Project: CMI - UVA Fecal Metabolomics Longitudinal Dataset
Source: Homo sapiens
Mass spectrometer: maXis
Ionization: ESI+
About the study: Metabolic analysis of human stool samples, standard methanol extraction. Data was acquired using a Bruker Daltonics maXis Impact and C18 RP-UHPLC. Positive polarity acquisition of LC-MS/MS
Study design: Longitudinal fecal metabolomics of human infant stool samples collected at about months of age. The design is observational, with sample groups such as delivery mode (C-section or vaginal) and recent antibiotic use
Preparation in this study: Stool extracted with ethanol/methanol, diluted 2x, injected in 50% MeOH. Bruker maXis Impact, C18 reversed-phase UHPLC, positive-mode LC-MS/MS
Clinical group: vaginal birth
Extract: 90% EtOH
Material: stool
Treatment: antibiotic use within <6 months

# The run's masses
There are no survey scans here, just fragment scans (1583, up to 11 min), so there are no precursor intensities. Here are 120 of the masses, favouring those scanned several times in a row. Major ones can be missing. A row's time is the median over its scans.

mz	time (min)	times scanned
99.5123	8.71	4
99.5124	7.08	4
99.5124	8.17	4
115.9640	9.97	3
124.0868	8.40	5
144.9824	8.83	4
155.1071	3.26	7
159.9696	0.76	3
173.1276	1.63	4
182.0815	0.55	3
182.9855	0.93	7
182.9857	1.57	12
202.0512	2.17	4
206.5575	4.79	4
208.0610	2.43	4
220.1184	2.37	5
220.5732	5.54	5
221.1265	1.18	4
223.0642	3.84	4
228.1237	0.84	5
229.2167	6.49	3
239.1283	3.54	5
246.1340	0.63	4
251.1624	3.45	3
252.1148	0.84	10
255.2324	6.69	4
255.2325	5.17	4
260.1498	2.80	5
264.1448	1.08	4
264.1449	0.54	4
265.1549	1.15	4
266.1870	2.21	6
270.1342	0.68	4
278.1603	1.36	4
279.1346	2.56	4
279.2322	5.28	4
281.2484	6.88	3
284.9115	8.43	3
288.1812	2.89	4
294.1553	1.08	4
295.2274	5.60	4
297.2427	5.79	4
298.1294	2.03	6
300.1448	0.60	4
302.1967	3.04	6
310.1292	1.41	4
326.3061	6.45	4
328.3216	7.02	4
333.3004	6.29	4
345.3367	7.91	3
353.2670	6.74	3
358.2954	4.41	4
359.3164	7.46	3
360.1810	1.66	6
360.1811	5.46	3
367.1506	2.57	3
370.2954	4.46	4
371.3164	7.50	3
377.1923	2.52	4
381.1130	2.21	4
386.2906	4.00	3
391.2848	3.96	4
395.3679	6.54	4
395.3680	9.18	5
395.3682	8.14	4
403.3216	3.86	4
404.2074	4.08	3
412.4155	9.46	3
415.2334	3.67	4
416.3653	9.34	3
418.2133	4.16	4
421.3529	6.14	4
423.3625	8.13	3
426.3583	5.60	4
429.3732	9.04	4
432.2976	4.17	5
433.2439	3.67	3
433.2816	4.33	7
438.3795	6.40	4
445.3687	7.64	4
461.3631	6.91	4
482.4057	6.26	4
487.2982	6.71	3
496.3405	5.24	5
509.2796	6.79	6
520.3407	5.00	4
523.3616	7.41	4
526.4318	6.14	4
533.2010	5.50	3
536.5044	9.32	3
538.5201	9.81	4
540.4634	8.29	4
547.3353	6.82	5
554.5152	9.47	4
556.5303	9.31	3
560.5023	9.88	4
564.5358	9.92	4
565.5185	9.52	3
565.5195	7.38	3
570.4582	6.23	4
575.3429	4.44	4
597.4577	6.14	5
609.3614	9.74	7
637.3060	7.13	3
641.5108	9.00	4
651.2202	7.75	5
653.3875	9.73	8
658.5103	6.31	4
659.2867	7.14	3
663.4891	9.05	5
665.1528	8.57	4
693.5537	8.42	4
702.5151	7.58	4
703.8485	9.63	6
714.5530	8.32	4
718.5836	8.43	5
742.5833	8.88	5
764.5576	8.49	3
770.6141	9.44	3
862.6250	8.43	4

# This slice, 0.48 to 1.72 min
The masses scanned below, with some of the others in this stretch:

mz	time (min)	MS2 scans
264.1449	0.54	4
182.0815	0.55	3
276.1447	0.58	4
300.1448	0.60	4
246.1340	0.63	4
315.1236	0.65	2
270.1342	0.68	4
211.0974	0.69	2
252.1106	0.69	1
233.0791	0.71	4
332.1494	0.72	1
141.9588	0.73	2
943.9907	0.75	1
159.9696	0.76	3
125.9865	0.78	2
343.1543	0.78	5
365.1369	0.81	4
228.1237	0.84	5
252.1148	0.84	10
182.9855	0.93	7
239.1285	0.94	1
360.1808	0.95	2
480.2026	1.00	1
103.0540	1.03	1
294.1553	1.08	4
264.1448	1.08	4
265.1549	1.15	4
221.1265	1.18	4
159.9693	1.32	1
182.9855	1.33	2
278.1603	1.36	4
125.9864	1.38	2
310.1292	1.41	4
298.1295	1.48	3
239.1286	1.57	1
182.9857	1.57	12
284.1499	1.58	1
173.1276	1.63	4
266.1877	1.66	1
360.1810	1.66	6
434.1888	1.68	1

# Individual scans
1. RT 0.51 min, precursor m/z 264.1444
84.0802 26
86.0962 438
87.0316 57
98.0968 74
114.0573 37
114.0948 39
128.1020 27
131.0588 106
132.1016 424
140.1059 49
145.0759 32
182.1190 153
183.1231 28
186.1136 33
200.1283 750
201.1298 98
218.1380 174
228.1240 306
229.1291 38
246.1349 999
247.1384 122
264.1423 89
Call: Ion C11H22NO6+, likely [M+H]+ of C11H21NO6; structure open. Class: Carboxylic acids and derivatives.
Peaks: 264.1423 = C11H22NO6+ (precursor) | 228.1240 = C11H18NO4+ | 218.1380 = C10H20NO4+ | 200.1283 = C10H18NO3+ | 132.1016 = C6H14NO2+ | 98.0968 = C6H12N+ | 86.0962 = C5H12N+
Structure candidates for C11H21NO6 [M+H]+, most likely first: CC(C)CC(NCC(=O)C(O)C(O)CO)C(=O)O: 8% | CC(C)CC(NC1OC(CO)C(O)C1O)C(=O)O (in silico): 3% | CC(C)CC(NC(=O)CC(O)C(O)CO)C(=O)O (in silico): 3% | not listed: 86%

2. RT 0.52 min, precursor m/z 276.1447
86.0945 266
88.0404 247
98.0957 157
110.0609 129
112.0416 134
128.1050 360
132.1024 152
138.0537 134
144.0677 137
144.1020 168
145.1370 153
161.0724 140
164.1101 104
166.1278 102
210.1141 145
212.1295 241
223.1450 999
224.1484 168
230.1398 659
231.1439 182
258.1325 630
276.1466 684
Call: Losses from the precursor: CH2O2 to 230.1398, CH2O2 + H2O to 212.1295, C5H8O4 to 144.1020. Fragments with one fitting formula: 144.1020 C7H14NO2+, 132.1024 C6H14NO2+.

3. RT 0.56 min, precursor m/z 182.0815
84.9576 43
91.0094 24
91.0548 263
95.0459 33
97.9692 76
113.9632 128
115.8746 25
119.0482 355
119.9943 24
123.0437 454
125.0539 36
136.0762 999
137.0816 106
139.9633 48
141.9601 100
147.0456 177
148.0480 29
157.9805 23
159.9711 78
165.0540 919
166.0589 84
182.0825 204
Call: Tyrosine, NC(Cc1ccc(O)cc1)C(=O)O; C9H11NO3, [M+H]+. No standard was run. This scan alone may not settle the call.
Peaks: 182.0825 = C9H12NO3+ (precursor) | 165.0540 = C9H9O3+ | 136.0762 = C8H10NO+ tyrosine immonium | 123.0437 = C7H7O2+ | 91.0548 = C7H7+ benzyl/tropylium
Structure candidates for C9H11NO3 [M+H]+, most likely first: Tyrosine, NC(Cc1ccc(O)cc1)C(=O)O: 91% | not listed: 9%

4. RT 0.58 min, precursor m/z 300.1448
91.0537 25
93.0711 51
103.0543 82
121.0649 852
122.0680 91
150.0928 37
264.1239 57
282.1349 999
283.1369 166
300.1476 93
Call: Ion C14H22NO6+, likely [M+H]+ of C14H21NO6; structure open.
Peaks: 300.1476 = C14H22NO6+ (precursor) | 282.1349 = C14H20NO5+ | 264.1239 = C14H18NO4+ | 121.0649 = C8H9O+ | 103.0543 = C8H7+
Structure candidates for C14H21NO6 [M+H]+, most likely first: Oc1ccc(CCNCC2(O)OCC(O)C(O)C2O)cc1 (in silico): 6% | OCC1OC(O)(CNCCc2ccc(O)cc2)C(O)C1O (in silico): 5% | not listed: 89%

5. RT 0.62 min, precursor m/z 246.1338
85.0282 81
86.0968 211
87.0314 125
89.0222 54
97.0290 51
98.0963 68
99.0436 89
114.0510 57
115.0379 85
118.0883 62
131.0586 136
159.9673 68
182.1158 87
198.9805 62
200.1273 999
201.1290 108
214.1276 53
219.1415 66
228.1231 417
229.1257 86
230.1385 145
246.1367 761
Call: Losses from the precursor: H2O to 228.1231, CH2O2 to 200.1273. Fragments with one fitting formula: 98.0963 C6H12N+, 97.0290 C5H5O2+, 86.0968 C5H12N+, 85.0282 C4H5O2+.

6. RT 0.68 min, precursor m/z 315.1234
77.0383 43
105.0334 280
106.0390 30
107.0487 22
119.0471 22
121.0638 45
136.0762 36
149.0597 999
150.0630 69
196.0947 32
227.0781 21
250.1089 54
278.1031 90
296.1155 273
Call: [M+H]+ of C18H18O5; best candidate, uncertain: Diethylene glycol dibenzoate, O=C(OCCOCCOC(=O)c1ccccc1)c1ccccc1.
Peaks: 149.0597 = C9H9O2+ | 105.0334 = C7H5O+ | 77.0383 = C6H5+
Structure candidates for C18H18O5 [M+H]+, most likely first: Diethylene glycol dibenzoate, O=C(OCCOCCOC(=O)c1ccccc1)c1ccccc1: 59% | 2,2'-[Oxybis(2,1-ethanediyloxy)]dibenzaldehyde, O=Cc1ccccc1OCCOCCOc1ccccc1C=O: 7% | not listed: 34%

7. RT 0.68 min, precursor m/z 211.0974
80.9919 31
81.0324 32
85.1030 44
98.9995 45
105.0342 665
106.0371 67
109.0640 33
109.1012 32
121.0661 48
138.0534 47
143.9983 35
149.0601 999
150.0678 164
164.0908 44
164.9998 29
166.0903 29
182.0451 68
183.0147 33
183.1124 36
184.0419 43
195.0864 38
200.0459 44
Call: [M+H]+ of C11H14O4, probably 2-(2-Hydroxyethoxy)ethyl benzoate, O=C(OCCOCCO)c1ccccc1. Class: Benzene and substituted derivatives. This scan alone may not settle the call.
Peaks: 150.0678 = C9H10O2+• | 149.0601 = C9H9O2+ (piece *CCOC(=O)c1ccccc1) | 105.0342 = C7H5O+ benzoyl
Structure candidates for C11H14O4 [M+H]+, most likely first: 2-(2-Hydroxyethoxy)ethyl benzoate, O=C(OCCOCCO)c1ccccc1: 77% | not listed: 23%

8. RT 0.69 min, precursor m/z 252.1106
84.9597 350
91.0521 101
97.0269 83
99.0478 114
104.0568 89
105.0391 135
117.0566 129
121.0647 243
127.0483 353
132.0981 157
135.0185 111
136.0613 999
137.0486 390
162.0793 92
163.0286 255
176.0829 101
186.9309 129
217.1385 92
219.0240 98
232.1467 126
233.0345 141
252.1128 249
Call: Tentative composition C10H14N5O3+. This scan alone may not settle the call.
Peaks: 176.0829 = C9H10N3O+ | 136.0613 = C5H6N5+ | 117.0566 = C8H7N+•
Structure candidates for C10H13N5O3 [M+H]+, most likely first: cordycepin, Nc1ncnc2c1ncn2C1OC(CO)CC1O: 16% | Oxetanocin A, Nc1ncnc2c1ncn2C1OC(CO)C1CO: 4% | 5'-deoxyadenosine, CC1OC(n2cnc3c(N)ncnc32)C(O)C1O: 4% | not listed: 76%

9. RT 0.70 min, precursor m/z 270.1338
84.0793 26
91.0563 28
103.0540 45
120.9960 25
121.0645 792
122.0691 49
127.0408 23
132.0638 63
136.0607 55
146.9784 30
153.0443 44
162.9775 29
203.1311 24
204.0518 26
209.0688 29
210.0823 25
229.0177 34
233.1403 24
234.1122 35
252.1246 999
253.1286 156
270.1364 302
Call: The ion is C13H20NO5+. This scan alone may not settle the call.

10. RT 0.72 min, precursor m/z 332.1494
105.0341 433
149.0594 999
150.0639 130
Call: The ion is C18H22NO5+. Another ion of the same compound would help confirm this.
Peaks: 149.0594 = C9H9O2+ | 105.0341 = C7H5O+

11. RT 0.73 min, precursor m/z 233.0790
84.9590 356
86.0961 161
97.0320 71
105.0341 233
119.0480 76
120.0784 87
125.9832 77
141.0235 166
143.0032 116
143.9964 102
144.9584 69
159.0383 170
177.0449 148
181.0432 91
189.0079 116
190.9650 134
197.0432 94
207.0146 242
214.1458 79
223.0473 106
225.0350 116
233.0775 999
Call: Fragments with one fitting formula: 86.0961 C5H12N+.

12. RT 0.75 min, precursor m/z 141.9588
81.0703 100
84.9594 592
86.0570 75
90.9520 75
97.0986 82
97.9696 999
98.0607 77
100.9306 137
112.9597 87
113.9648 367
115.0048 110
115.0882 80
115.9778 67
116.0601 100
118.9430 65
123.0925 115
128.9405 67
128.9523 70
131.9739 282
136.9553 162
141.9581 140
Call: Likely inorganic or metal-containing ion.

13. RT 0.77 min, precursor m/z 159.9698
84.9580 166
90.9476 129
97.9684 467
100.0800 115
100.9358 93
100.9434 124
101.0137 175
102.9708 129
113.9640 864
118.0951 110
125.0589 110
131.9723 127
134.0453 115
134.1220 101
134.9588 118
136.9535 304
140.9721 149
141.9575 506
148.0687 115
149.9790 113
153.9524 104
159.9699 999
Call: Likely inorganic or metal-containing ion.

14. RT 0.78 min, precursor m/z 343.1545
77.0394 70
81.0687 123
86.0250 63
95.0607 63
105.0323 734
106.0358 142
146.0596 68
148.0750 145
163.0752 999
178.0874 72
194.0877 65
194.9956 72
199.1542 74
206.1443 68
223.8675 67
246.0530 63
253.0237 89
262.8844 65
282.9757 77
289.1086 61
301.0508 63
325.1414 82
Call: Likely Di(propylene glycol) dibenzoate, CC(COCC(C)OC(=O)c1ccccc1)OC(=O)c1ccccc1 or a close isomer (C20H22O5, [M+H]+).

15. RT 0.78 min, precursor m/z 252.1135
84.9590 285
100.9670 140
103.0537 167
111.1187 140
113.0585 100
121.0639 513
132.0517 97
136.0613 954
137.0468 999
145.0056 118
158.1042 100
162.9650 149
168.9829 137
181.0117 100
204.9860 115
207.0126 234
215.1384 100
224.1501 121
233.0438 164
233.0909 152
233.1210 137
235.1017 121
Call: Fragments with one fitting formula: 103.0537 C8H7+.

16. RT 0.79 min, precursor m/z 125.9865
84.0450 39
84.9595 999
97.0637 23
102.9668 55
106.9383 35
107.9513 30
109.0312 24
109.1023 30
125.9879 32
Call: Probably not a sample metabolite as such: calcium adduct ion, CaC3H4NO2+.

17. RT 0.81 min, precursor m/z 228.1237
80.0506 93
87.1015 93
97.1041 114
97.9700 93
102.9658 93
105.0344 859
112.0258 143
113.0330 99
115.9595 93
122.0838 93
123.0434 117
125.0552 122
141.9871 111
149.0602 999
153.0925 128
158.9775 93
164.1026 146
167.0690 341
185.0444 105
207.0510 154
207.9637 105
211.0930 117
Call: The ion is C11H18NO4+.
Peaks: 149.0602 = C9H9O2+ | 123.0434 = C7H7O2+ | 105.0344 = C7H5O+

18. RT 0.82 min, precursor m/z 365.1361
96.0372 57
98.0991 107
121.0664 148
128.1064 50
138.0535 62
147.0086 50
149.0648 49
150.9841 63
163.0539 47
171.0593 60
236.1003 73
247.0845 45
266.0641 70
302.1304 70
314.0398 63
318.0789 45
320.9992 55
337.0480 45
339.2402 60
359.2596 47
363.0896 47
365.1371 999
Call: Tentative composition C20H22NaO5+. This scan alone may not settle the call.

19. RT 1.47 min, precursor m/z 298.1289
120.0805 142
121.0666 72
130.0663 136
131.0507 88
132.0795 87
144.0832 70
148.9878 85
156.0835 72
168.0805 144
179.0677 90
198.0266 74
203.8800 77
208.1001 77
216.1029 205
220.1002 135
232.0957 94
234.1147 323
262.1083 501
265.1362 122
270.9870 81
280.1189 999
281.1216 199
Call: The ion is C14H20NO6+.
Peaks: 280.1189 = C14H18NO5+ | 262.1083 = C14H16NO4+ | 216.1029 = C13H14NO2+ | 168.0805 = C12H10N+ | 120.0805 = C8H10N+

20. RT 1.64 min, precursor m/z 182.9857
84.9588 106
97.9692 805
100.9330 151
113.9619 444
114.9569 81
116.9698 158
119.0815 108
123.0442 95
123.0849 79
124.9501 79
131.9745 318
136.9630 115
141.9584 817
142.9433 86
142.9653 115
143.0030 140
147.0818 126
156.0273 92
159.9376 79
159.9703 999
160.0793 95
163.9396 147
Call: Likely inorganic or metal-containing ion.

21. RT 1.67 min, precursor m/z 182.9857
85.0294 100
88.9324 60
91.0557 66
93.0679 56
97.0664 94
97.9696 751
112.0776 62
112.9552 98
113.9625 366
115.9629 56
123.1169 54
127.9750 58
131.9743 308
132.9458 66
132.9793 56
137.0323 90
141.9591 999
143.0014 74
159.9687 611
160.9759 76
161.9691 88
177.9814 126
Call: Likely inorganic or metal-containing ion.

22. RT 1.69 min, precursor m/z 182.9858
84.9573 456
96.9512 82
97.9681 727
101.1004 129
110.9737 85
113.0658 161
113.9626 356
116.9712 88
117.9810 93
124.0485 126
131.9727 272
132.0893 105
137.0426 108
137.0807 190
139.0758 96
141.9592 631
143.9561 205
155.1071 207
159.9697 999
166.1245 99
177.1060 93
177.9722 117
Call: Likely inorganic or metal-containing ion.

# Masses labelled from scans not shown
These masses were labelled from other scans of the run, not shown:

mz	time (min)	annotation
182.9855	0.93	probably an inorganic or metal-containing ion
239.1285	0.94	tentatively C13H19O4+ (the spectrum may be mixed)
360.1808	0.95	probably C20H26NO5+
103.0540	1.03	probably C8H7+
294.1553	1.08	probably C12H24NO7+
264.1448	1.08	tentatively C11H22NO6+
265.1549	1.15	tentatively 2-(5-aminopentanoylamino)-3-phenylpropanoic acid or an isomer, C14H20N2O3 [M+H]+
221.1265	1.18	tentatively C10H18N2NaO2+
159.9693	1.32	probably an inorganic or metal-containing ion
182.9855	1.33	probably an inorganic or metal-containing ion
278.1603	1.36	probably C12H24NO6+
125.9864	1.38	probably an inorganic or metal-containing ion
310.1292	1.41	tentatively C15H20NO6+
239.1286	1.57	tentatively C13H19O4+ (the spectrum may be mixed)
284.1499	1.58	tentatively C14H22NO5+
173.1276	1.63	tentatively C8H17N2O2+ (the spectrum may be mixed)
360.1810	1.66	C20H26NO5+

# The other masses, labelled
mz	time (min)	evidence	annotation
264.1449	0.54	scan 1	probably C11H21NO6 [M+H]+
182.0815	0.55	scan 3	likely Tyrosine, C9H11NO3 [M+H]+
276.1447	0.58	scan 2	unassigned
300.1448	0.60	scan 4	probably C14H21NO6 [M+H]+
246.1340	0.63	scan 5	unassigned
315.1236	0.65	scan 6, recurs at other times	tentatively Diethylene glycol dibenzoate, C18H18O5 [M+H]+, usually a lab contaminant (perhaps background, or a peak's tail)
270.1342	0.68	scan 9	probably C13H20NO5+
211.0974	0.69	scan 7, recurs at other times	likely 2-(2-Hydroxyethoxy)ethyl benzoate, C11H14O4 [M+H]+, usually a lab contaminant (perhaps background, or a peak's tail)
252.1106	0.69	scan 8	tentatively C10H14N5O3+
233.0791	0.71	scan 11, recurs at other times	unassigned (perhaps background, or a peak's tail)
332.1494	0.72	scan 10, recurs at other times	probably C18H22NO5+ (perhaps background, or a peak's tail)
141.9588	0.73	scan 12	probably an inorganic or metal-containing ion
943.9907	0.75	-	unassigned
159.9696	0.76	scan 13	probably an inorganic or metal-containing ion
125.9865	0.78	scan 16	probably a calcium adduct ion
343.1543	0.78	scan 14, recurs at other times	likely Di(propylene glycol) dibenzoate or an isomer, C20H22O5 [M+H]+, usually a lab contaminant (perhaps background, or a peak's tail)
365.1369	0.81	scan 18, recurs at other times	tentatively C20H22NaO5+ (perhaps background, or a peak's tail)
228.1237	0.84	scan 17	C11H18NO4+
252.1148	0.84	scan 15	unassigned
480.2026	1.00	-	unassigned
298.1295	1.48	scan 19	C14H20NO6+
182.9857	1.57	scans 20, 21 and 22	probably an inorganic or metal-containing ion
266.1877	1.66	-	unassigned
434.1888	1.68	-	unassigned